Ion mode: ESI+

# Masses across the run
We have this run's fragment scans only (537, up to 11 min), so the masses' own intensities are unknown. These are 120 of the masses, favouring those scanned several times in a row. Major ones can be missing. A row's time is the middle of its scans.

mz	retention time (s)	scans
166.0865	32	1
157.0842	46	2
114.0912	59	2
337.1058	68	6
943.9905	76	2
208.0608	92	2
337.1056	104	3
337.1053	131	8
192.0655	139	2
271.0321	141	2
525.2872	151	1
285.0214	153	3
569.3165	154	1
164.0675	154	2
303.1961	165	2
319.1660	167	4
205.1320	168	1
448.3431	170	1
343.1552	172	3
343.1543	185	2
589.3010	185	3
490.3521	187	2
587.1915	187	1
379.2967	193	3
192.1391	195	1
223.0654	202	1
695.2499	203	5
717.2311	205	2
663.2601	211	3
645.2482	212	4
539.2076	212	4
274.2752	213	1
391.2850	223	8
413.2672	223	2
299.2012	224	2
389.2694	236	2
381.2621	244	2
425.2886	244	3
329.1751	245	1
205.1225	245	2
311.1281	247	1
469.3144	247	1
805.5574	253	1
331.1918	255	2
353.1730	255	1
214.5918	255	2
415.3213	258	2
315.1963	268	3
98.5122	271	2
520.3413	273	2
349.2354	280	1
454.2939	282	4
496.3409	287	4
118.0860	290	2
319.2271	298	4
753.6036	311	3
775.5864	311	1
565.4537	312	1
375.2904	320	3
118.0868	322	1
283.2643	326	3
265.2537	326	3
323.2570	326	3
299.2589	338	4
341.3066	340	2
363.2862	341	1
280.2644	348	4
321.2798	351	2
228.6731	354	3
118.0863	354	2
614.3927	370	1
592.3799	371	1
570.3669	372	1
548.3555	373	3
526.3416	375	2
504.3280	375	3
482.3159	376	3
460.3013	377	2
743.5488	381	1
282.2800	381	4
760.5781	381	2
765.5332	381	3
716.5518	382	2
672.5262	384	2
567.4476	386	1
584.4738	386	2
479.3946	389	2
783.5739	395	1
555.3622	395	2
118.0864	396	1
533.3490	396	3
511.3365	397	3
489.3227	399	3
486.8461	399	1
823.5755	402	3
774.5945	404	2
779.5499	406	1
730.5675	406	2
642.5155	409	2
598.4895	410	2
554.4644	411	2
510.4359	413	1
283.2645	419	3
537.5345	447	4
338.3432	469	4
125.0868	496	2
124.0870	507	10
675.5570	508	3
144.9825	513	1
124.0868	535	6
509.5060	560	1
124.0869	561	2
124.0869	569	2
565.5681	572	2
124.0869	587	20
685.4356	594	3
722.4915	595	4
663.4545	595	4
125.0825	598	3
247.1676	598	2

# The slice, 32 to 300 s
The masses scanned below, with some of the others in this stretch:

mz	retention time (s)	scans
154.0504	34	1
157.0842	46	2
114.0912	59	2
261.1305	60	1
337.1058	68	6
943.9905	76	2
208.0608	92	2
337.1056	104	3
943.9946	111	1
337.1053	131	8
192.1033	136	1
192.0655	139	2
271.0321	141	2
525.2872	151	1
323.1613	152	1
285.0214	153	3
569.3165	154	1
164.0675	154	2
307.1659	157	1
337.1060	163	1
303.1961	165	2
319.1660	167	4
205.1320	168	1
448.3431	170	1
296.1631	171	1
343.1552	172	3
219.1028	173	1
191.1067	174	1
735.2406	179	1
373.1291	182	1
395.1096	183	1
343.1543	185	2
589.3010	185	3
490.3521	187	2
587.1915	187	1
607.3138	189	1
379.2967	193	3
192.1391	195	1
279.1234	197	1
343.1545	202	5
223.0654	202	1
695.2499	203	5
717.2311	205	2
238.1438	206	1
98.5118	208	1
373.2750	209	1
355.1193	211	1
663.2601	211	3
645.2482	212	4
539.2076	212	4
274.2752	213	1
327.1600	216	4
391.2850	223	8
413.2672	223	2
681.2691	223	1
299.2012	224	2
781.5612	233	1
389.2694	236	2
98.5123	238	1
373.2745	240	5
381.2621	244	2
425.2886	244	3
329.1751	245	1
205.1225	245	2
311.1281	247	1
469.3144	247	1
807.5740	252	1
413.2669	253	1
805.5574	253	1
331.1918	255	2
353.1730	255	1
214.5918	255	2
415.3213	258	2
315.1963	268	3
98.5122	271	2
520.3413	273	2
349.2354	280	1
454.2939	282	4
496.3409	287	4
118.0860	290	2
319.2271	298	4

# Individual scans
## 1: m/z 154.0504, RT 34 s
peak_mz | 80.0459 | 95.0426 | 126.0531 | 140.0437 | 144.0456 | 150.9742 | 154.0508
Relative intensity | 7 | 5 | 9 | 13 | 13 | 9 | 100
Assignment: Tentative composition C7H8NO3+. A better scan would help confirm this.

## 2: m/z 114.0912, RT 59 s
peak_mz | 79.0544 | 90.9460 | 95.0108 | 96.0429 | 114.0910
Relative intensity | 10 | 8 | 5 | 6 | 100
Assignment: Ion formula C6H12NO+; adduct and structure open.

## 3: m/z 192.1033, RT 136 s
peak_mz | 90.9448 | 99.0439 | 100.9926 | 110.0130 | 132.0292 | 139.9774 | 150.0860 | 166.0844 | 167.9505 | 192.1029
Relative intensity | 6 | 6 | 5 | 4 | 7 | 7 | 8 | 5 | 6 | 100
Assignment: Ion formula C11H14NO2+; adduct and structure open. A better scan would help confirm this.

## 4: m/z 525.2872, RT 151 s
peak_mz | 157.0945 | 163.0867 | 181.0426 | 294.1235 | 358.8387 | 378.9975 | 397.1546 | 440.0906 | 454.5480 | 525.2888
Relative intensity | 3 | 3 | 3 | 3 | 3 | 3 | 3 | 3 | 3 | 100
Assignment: Ion formula C22H46NaO12+; adduct and structure open. Another ion of the same compound would help confirm this.

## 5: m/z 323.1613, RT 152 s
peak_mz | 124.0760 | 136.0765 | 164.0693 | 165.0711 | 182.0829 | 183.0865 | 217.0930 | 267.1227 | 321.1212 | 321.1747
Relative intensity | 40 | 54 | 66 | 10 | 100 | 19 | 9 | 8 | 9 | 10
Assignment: Tentative composition C16H23N2O5+. A better scan would help confirm this.
Annotated peaks: 267.1227 C14H19O5+ (C2H4N2 lost); 164.0693 C9H10NO2+; 136.0765 C8H10NO+; 124.0760 C7H10NO+

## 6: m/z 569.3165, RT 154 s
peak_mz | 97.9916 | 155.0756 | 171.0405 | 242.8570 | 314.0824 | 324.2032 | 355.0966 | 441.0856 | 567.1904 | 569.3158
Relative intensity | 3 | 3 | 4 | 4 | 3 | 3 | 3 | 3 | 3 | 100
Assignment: Tentative composition C24H50NaO13+. Another ion of the same compound would help confirm this.

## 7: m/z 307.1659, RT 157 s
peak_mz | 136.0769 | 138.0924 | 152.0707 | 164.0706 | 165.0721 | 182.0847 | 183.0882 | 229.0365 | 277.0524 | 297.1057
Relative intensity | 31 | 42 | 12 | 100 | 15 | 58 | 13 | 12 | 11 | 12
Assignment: Tentative composition C16H23N2O4+. A better scan would help confirm this.

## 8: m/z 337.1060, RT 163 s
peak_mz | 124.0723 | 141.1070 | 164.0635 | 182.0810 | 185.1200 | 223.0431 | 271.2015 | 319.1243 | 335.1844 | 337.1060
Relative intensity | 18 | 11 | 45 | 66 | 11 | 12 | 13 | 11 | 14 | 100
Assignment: Tentative composition C18H18NaO5+. Another ion of the same compound would help confirm this.

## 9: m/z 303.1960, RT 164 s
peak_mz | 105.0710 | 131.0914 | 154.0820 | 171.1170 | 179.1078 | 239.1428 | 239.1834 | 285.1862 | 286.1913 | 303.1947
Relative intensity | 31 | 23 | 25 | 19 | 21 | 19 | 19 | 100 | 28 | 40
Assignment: Ion formula C19H27O3+; adduct and structure open.

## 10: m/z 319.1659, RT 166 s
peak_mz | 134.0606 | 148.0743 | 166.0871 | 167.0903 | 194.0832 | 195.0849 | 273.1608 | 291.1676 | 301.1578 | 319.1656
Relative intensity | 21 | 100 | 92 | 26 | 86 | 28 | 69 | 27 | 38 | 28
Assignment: Tentative composition C17H23N2O4+. A better scan would help confirm this.

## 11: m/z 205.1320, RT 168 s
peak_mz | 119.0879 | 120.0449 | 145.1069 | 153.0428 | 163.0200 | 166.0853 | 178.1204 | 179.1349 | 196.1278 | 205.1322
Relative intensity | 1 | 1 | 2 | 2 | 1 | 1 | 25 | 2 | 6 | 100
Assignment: Ion formula C10H18N2NaO+; adduct and structure open. A better scan would help confirm this.
Annotated peaks: 205.1322 C10H18N2NaO+ (precursor); 178.1204 C9H17NNaO+ (HCN lost)

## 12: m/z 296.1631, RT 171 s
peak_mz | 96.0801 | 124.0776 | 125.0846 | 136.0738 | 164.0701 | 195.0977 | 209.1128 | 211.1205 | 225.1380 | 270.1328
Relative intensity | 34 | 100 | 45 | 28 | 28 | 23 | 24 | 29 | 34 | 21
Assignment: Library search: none. Formula: undetermined. By mass alone: 96.0801 C6H10N+.

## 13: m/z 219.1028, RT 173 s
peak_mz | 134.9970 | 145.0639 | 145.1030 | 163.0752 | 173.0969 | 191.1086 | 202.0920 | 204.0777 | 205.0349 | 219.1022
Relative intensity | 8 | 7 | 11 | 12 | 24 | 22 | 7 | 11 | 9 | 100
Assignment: Likely formula C13H14O3 ([M+H]+, ion C13H15O3+).

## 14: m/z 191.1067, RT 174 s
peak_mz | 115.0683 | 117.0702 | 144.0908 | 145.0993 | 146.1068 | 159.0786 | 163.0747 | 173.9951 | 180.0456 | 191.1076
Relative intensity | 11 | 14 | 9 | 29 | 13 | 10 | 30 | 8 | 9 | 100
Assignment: Ion formula C12H15O2+; adduct and structure open.

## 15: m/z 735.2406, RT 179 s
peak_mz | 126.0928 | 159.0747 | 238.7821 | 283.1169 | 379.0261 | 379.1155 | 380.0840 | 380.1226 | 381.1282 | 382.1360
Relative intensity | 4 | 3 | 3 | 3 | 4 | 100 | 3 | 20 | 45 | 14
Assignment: Tentative composition C40H40NaO12+.

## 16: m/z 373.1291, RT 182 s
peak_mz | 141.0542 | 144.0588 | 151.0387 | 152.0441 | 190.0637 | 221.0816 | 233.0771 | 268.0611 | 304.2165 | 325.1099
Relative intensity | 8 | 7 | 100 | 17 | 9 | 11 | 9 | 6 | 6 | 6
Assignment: [M+H]+ of C20H20O7; probably COc1cc(C(=O)C2(C)OC2(C)C(=O)c2ccc(O)c(OC)c2)ccc1O or a near isomer.
Annotated peaks: 221.0816 C12H13O4+; 151.0387 C8H7O3+; 141.0542 C7H9O3+
Ranked candidates for C20H20O7 [M+H]+: 0.45 COc1cc(C(=O)C2(C)OC2(C)C(=O)c2ccc(O)c(OC)c2)ccc1O; 0.03 COc1cc(C(=O)C2(C(=O)c3ccc(O)c(OC)c3)CCCO2)ccc1O; 0.52 something else

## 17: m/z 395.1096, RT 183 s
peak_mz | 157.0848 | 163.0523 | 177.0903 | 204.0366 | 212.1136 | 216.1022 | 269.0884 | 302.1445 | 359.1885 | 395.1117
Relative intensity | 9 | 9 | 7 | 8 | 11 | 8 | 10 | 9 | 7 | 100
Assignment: Comes out with scan 16, and the two masses fit one molecule, C20H20O7, as [M+H]+ there and [M+Na]+ here. The ion is then C20H20NaO7+.

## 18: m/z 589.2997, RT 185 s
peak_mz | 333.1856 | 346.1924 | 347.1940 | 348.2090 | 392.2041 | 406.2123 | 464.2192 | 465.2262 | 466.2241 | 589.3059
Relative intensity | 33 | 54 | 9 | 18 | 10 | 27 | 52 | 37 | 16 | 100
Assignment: Likely formula C33H40N4O6 ([M+H]+, ion C33H41N4O6+). Likely class: Tetrapyrroles and derivatives.
Annotated peaks: 589.3059 C33H41N4O6+ (precursor); 465.2262 C28H33O6+; 406.2123 C24H28N3O3+; 392.2041 C21H30NO6+; 333.1856 C23H25O2+
Ranked candidates for C33H40N4O6 [M+H]+: 0.10 CC=C1C(=CC2=NC(=Cc3[nH]c(CC4NC(=O)C(CC)=C4C)c(C)c3CCC(=O)O)C(CCC(=O)O)=C2C)NC(=O)C1C (in silico); 0.90 something else

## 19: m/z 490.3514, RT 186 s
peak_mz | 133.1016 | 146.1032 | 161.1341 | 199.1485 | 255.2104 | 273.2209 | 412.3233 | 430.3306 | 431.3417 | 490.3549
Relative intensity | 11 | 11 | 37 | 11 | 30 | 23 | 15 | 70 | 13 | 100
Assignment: Tentative composition C29H48NO5+. Likely class: Steroids and steroid derivatives.
Annotated peaks: 490.3549 C29H48NO5+ (precursor); 431.3417 C27H45NO3+•; 430.3306 C27H44NO3+ (C2H4O2 lost); 412.3233 C27H42NO2+ (C2H6O3 lost); 273.2209 C19H29O+; 255.2104 C19H27+; 199.1485 C15H19+; 133.1016 C10H13+

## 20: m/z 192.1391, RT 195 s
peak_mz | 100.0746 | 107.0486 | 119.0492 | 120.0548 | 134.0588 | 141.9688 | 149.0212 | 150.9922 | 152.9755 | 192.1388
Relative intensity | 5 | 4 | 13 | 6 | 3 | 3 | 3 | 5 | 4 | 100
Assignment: Likely formula C12H17NO ([M+H]+, ion C12H18NO+).

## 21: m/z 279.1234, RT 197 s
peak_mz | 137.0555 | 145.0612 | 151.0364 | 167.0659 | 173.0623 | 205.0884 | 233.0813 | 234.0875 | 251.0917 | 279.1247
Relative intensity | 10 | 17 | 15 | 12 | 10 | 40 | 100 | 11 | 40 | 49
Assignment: Likely formula C15H18O5 ([M+H]+, ion C15H19O5+). A better scan would help confirm this.
Annotated peaks: 279.1247 C15H19O5+ (precursor); 251.0917 C13H15O5+ (C2H4 lost); 233.0813 C13H13O4+ (C2H6O lost)

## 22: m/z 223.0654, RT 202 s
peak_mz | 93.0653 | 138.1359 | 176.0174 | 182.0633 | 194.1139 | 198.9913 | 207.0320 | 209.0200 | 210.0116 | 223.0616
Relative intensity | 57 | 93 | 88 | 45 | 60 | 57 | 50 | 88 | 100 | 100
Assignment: Reads as metal adduct ion. A better scan would help confirm this.

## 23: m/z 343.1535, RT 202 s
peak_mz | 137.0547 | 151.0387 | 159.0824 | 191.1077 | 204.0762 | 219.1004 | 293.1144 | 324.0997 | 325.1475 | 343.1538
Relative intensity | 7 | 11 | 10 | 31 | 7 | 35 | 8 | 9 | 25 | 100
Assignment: Ion formula C20H23O5+; adduct and structure open.

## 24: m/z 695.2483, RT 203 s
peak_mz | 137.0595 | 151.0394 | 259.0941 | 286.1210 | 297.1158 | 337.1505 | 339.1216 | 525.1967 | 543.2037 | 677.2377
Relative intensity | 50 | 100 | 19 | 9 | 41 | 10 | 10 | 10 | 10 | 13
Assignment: Tentative composition C40H39O11+.
Annotated peaks: 677.2377 C40H37O10+ (H2O lost); 543.2037 C32H31O8+; 339.1216 C20H19O5+; 337.1505 C14H25O9+; 297.1158 C11H21O9+; 151.0394 C8H7O3+; 137.0595 C8H9O2+

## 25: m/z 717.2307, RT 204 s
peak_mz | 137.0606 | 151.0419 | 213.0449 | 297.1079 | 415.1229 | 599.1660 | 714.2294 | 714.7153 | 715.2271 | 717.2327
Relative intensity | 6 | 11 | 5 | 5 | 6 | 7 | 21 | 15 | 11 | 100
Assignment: Ion formula C40H38NaO11+; adduct and structure open. Another ion of the same compound would help confirm this.

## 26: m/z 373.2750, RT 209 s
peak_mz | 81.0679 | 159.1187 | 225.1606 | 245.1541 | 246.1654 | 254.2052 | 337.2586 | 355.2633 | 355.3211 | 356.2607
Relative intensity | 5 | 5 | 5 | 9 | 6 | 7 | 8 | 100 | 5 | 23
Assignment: Likely formula C24H36O3 ([M+H]+, ion C24H37O3+). Likely class: Steroids and steroid derivatives.
Annotated peaks: 355.2633 C24H35O2+ (H2O lost); 245.1541 C16H21O2+

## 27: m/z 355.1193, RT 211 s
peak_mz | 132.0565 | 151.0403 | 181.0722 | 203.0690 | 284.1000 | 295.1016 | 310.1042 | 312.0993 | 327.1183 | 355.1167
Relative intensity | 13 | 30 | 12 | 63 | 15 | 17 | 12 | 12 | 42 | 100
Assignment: Tentative composition C20H19O6+. A better scan would help confirm this.

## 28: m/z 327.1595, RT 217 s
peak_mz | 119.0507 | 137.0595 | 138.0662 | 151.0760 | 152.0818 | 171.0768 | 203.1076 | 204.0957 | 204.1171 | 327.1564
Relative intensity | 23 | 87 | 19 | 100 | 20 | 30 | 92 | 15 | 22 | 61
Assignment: Likely formula C20H22O4 ([M+H]+, ion C20H23O4+).
Annotated peaks: 327.1564 C20H23O4+ (precursor); 203.1076 C13H15O2+; 151.0760 C9H11O2+; 137.0595 C8H9O2+
Ranked candidates for C20H22O4 [M+H]+: 0.10 CC=Cc1cc(OC)c2c(c1)C(C)C(c1ccc(O)c(OC)c1)O2; 0.90 something else

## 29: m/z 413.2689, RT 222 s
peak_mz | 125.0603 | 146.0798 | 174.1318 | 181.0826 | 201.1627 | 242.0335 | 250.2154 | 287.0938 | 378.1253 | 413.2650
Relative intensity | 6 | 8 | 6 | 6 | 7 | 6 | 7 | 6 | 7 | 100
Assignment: Tentative composition C24H38NaO4+. Another ion of the same compound would help confirm this.

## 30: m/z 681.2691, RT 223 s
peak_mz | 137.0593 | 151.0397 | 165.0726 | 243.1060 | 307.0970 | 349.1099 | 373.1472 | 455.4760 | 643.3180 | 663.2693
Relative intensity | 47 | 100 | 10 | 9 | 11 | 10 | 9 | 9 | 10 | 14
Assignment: [M+H]+ of C40H40O10; best candidate, uncertain: Ramonanin B, (rel)-, C=C1C(c2ccc(O)c(OC)c2)OC(c2ccc(O)c(OC)c2)C12CCC1=C(C2)C(c2ccc(O)c(OC)c2)OC1c1ccc(O)c(OC)c1.
Annotated peaks: 373.1472 C17H25O9+; 307.0970 C19H15O4+; 243.1060 C8H19O8+; 151.0397 C8H7O3+; 137.0593 C8H9O2+
Ranked candidates for C40H40O10 [M+H]+: 0.50 Ramonanin B, (rel)-, C=C1C(c2ccc(O)c(OC)c2)OC(c2ccc(O)c(OC)c2)C12CCC1=C(C2)C(c2ccc(O)c(OC)c2)OC1c1ccc(O)c(OC)c1; 0.50 something else

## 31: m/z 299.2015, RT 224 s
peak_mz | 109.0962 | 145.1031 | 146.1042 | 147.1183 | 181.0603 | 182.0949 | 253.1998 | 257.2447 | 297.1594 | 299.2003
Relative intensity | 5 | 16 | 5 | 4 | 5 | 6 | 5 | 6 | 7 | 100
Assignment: Tentative composition C20H27O2+. A better scan would help confirm this.

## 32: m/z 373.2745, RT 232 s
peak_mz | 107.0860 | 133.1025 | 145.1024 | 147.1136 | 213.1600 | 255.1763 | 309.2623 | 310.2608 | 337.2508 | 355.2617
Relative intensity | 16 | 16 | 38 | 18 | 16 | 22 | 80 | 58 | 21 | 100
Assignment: Ion formula C24H37O3+; adduct and structure open. A better scan would help confirm this.

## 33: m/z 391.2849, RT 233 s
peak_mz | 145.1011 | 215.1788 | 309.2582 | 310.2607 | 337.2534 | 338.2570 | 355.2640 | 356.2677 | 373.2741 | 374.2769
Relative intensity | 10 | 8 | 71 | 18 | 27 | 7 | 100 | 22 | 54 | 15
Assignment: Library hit: 12-Ketolithocholic acid; C24H38O4; [M+H]+; CC(CCC(=O)O)C1CCC2C3CCC4CC(O)CCC4(C)C3CC(=O)C12C. (Lipids and lipid-like molecules > Steroids and steroid derivatives).
Annotated peaks: 373.2741 C24H37O3+ (H2O lost); 355.2640 C24H35O2+ (2 H2O lost); 337.2534 C24H33O+ (3 H2O lost); 309.2582 C23H33+; 215.1788 C16H23+; 145.1011 C11H13+

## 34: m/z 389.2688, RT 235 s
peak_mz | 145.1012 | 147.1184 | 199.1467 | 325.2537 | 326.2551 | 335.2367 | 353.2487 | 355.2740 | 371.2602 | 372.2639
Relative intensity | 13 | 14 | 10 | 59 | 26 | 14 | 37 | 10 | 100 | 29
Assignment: Tentatively 3,12-Diketocholanic acid, CC(CCC(=O)O)C1CCC2C3CCC4CC(=O)CCC4(C)C3CC(=O)C12C or a related isomer (C24H36O4, [M+H]+).
Annotated peaks: 371.2602 C24H35O3+ (H2O lost); 353.2487 C24H33O2+ (2 H2O lost); 335.2367 C24H31O+ (3 H2O lost); 325.2537 C23H33O+ (CH2O2 + H2O lost); 199.1467 C15H19+; 145.1012 C11H13+
Ranked candidates for C24H36O4 [M+H]+: 0.32 3,12-Diketocholanic acid, CC(CCC(=O)O)C1CCC2C3CCC4CC(=O)CCC4(C)C3CC(=O)C12C; 0.05 7,12-Dioxo-5beta-cholan-24-oic acid, CC(CCC(=O)O)C1CCC2C3C(=O)CC4CCCCC4(C)C3CC(=O)C12C; 0.63 something else

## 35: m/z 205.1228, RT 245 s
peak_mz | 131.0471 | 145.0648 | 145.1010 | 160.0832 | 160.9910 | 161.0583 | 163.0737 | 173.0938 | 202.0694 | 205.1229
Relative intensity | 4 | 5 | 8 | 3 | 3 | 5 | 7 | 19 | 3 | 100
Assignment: Tentative composition C13H17O2+.

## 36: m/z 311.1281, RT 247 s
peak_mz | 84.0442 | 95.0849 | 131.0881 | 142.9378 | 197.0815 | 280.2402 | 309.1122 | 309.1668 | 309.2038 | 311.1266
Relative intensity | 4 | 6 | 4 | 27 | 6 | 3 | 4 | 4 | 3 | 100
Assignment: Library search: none. Formula: undetermined. By mass alone: 95.0849 C7H11+, 84.0442 C4H6NO+.

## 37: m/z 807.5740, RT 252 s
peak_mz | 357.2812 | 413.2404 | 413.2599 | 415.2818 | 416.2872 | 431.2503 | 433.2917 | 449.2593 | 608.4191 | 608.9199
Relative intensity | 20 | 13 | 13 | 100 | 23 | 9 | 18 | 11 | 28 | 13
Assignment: Ion formula C48H80NaO8+; adduct and structure open. A better scan would help confirm this.

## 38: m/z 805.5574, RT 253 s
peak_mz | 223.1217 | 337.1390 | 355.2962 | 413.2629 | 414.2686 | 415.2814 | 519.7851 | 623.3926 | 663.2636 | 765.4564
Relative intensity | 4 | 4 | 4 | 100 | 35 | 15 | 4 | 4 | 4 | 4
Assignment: Tentative composition C48H78NaO8+. Another ion of the same compound would help confirm this.
Annotated peaks: 413.2629 C24H38NaO4+

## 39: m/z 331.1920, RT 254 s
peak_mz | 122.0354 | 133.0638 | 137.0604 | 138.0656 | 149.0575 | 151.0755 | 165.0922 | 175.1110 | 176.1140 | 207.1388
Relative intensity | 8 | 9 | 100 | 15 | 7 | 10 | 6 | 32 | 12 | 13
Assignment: Likely dihydroguaiaretic acid, COc1cc(CC(C)C(C)Cc2ccc(O)c(OC)c2)ccc1O (C20H26O4, [M+H]+). Likely class: Dibenzylbutane lignans.
Annotated peaks: 207.1388 C13H19O2+ from *CC(C)C(C)Cc1ccc(O)c(OC)c1; 175.1110 C12H15O+; 151.0755 C9H11O2+; 137.0604 C8H9O2+ from *Cc1ccc(O)c(OC)c1; 133.0638 C9H9O+
Ranked candidates for C20H26O4 [M+H]+: 0.71 dihydroguaiaretic acid, COc1cc(CC(C)C(C)Cc2ccc(O)c(OC)c2)ccc1O; 0.29 something else

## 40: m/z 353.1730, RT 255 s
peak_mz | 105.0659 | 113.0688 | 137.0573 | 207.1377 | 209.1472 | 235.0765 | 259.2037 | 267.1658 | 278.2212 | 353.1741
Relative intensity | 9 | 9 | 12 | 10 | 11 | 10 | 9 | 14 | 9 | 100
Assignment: Appears at about the same time as scan 39, and the two masses fit one molecule, C20H26O4, as [M+H]+ there and [M+Na]+ here. That would make the ion C20H26NaO4+.

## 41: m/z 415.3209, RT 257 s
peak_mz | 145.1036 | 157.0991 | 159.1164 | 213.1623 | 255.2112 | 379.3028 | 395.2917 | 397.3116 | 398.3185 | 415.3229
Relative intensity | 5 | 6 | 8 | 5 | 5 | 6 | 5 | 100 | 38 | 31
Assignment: Ion formula C27H43O3+; adduct and structure open. A better scan would help confirm this.
Annotated peaks: 415.3229 C27H43O3+ (precursor); 398.3185 C27H42O2+•; 397.3116 C27H41O2+ (H2O lost); 255.2112 C19H27+; 213.1623 C16H21+; 159.1164 C12H15+

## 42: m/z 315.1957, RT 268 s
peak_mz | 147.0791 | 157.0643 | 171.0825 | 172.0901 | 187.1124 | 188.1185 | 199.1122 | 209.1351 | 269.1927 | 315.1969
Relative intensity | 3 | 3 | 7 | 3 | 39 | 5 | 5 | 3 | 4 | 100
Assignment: [M+H]+ of C20H26O3; best candidate, uncertain: CC(C)c1ccc2c(c1)C(=O)CC1C(C)(C(=O)O)CCCC21C. Likely class: Prenol lipids.
Annotated peaks: 315.1969 C20H27O3+ (precursor); 199.1122 C14H15O+; 187.1124 C13H15O+; 157.0643 C11H9O+
Ranked candidates for C20H26O3 [M+H]+: 0.65 CC(C)c1ccc2c(c1)C(=O)CC1C(C)(C(=O)O)CCCC21C; 0.06 CC(C)c1ccc2c(c1)C(=O)CC1C(C)(C)CCCC21C(=O)O; 0.05 CC(C)c1ccc2c(c1)C(=O)CC1C(C)(OC=O)CCCC21C; 0.04 CC(C)c1ccc2c(c1)CC(=O)C1C(C)(C(=O)O)CCCC21C; 0.04 CC(C)c1ccc2c(c1)C(=O)CC1(C)C(C(=O)O)CCCC21C; 0.16 something else

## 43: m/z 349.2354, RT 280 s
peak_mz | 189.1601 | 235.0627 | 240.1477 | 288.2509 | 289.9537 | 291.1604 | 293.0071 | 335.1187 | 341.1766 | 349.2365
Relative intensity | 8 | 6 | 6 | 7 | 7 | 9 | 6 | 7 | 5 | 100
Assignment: Tentative composition C21H33O4+. A better scan would help confirm this.

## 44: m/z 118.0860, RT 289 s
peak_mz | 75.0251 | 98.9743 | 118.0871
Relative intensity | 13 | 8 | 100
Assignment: Tentative composition C5H12NO2+. A better scan would help confirm this.

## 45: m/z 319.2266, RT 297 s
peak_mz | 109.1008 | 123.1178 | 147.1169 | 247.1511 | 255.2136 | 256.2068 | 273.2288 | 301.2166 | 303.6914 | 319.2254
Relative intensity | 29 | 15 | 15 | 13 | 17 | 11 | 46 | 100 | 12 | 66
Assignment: Likely formula C20H30O3 ([M+H]+, ion C20H31O3+).

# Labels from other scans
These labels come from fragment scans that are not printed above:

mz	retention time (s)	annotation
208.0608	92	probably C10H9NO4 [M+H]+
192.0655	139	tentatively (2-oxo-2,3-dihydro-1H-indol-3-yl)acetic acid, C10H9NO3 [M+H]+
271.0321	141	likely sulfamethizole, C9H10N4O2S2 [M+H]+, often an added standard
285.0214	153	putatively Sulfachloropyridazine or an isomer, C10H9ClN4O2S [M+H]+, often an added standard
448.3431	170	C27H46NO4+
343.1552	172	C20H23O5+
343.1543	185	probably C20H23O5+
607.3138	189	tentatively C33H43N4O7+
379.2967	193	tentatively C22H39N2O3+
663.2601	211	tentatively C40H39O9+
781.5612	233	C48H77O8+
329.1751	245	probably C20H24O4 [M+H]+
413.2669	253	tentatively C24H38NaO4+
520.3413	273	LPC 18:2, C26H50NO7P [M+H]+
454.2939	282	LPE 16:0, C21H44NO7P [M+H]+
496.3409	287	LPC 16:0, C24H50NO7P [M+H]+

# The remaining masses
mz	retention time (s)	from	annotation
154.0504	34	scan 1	tentatively C7H8NO3+
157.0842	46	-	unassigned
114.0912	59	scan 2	probably C6H12NO+
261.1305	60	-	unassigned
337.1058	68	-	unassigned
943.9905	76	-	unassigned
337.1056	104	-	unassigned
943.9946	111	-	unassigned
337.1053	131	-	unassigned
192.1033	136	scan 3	probably C11H14NO2+
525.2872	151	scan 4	probably C22H46NaO12+
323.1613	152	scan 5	tentatively C16H23N2O5+
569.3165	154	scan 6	tentatively C24H50NaO13+
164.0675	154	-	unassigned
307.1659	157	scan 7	tentatively C16H23N2O4+
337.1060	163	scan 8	tentatively C18H18NaO5+
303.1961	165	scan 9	probably C19H27O3+
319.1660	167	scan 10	tentatively C17H23N2O4+
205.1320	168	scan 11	probably C10H18N2NaO+
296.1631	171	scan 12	unassigned
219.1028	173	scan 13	probably C13H14O3 [M+H]+
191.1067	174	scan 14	probably C12H15O2+
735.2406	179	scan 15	tentatively C40H40NaO12+
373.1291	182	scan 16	likely COc1cc(C(=O)C2(C)OC2(C)C(=O)c2ccc(O)c(OC)c2)ccc1O or an isomer, C20H20O7 [M+H]+
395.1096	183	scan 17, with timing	probably [M+Na]+ of the molecule that gives 373.1291 (C20H20O7)
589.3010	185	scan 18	probably C33H40N4O6 [M+H]+
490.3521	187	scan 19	tentatively C29H48NO5+
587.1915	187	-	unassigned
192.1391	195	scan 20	probably C12H17NO [M+H]+
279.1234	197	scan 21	probably C15H18O5 [M+H]+
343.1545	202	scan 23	probably C20H23O5+
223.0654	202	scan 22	probably a metal adduct ion
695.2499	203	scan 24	tentatively C40H39O11+
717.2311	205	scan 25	probably C40H38NaO11+
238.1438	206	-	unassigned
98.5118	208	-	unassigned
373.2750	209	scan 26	probably C24H36O3 [M+H]+
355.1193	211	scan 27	tentatively C20H19O6+
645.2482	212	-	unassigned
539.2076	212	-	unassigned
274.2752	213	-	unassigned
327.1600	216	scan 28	probably C20H22O4 [M+H]+
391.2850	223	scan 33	putatively 12-Ketolithocholic acid, C24H38O4 [M+H]+
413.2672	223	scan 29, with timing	probably [M+Na]+ of the molecule that gives 391.2850 (putatively 12-Ketolithocholic acid)
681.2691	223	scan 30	tentatively Ramonanin B, (rel)-, C40H40O10 [M+H]+
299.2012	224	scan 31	tentatively C20H27O2+
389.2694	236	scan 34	tentatively 3,12-Diketocholanic acid or an isomer, C24H36O4 [M+H]+
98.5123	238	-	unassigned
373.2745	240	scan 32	probably C24H37O3+
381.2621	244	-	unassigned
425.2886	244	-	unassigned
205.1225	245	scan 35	tentatively C13H17O2+
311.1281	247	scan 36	unassigned
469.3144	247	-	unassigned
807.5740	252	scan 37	probably C48H80NaO8+
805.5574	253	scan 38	tentatively C48H78NaO8+
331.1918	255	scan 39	likely dihydroguaiaretic acid, C20H26O4 [M+H]+
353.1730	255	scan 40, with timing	probably [M+Na]+ of the molecule that gives 331.1918 (likely dihydroguaiaretic acid)
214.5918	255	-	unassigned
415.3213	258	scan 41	probably C27H43O3+
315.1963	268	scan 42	tentatively CC(C)c1ccc2c(c1)C(=O)CC1C(C)(C(=O)O)CCCC21C, C20H26O3 [M+H]+
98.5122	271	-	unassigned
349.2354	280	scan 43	tentatively C21H33O4+
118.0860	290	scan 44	tentatively C5H12NO2+
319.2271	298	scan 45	probably C20H30O3 [M+H]+

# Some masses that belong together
- At 182 s, 2 masses probably come from one molecule, likely COc1cc(C(=O)C2(C)OC2(C)C(=O)c2ccc(O)c(OC)c2)ccc1O or an isomer (C20H20O7): 373.1291 [M+H]+ and 395.1096 [M+Na]+.
- At 223 s, 2 masses probably come from one molecule, putatively 12-Ketolithocholic acid (C24H38O4): 391.2850 [M+H]+ and 413.2672 [M+Na]+.
- At 255 s, 2 masses probably come from one molecule, likely dihydroguaiaretic acid (C20H26O4): 331.1918 [M+H]+ and 353.1730 [M+Na]+.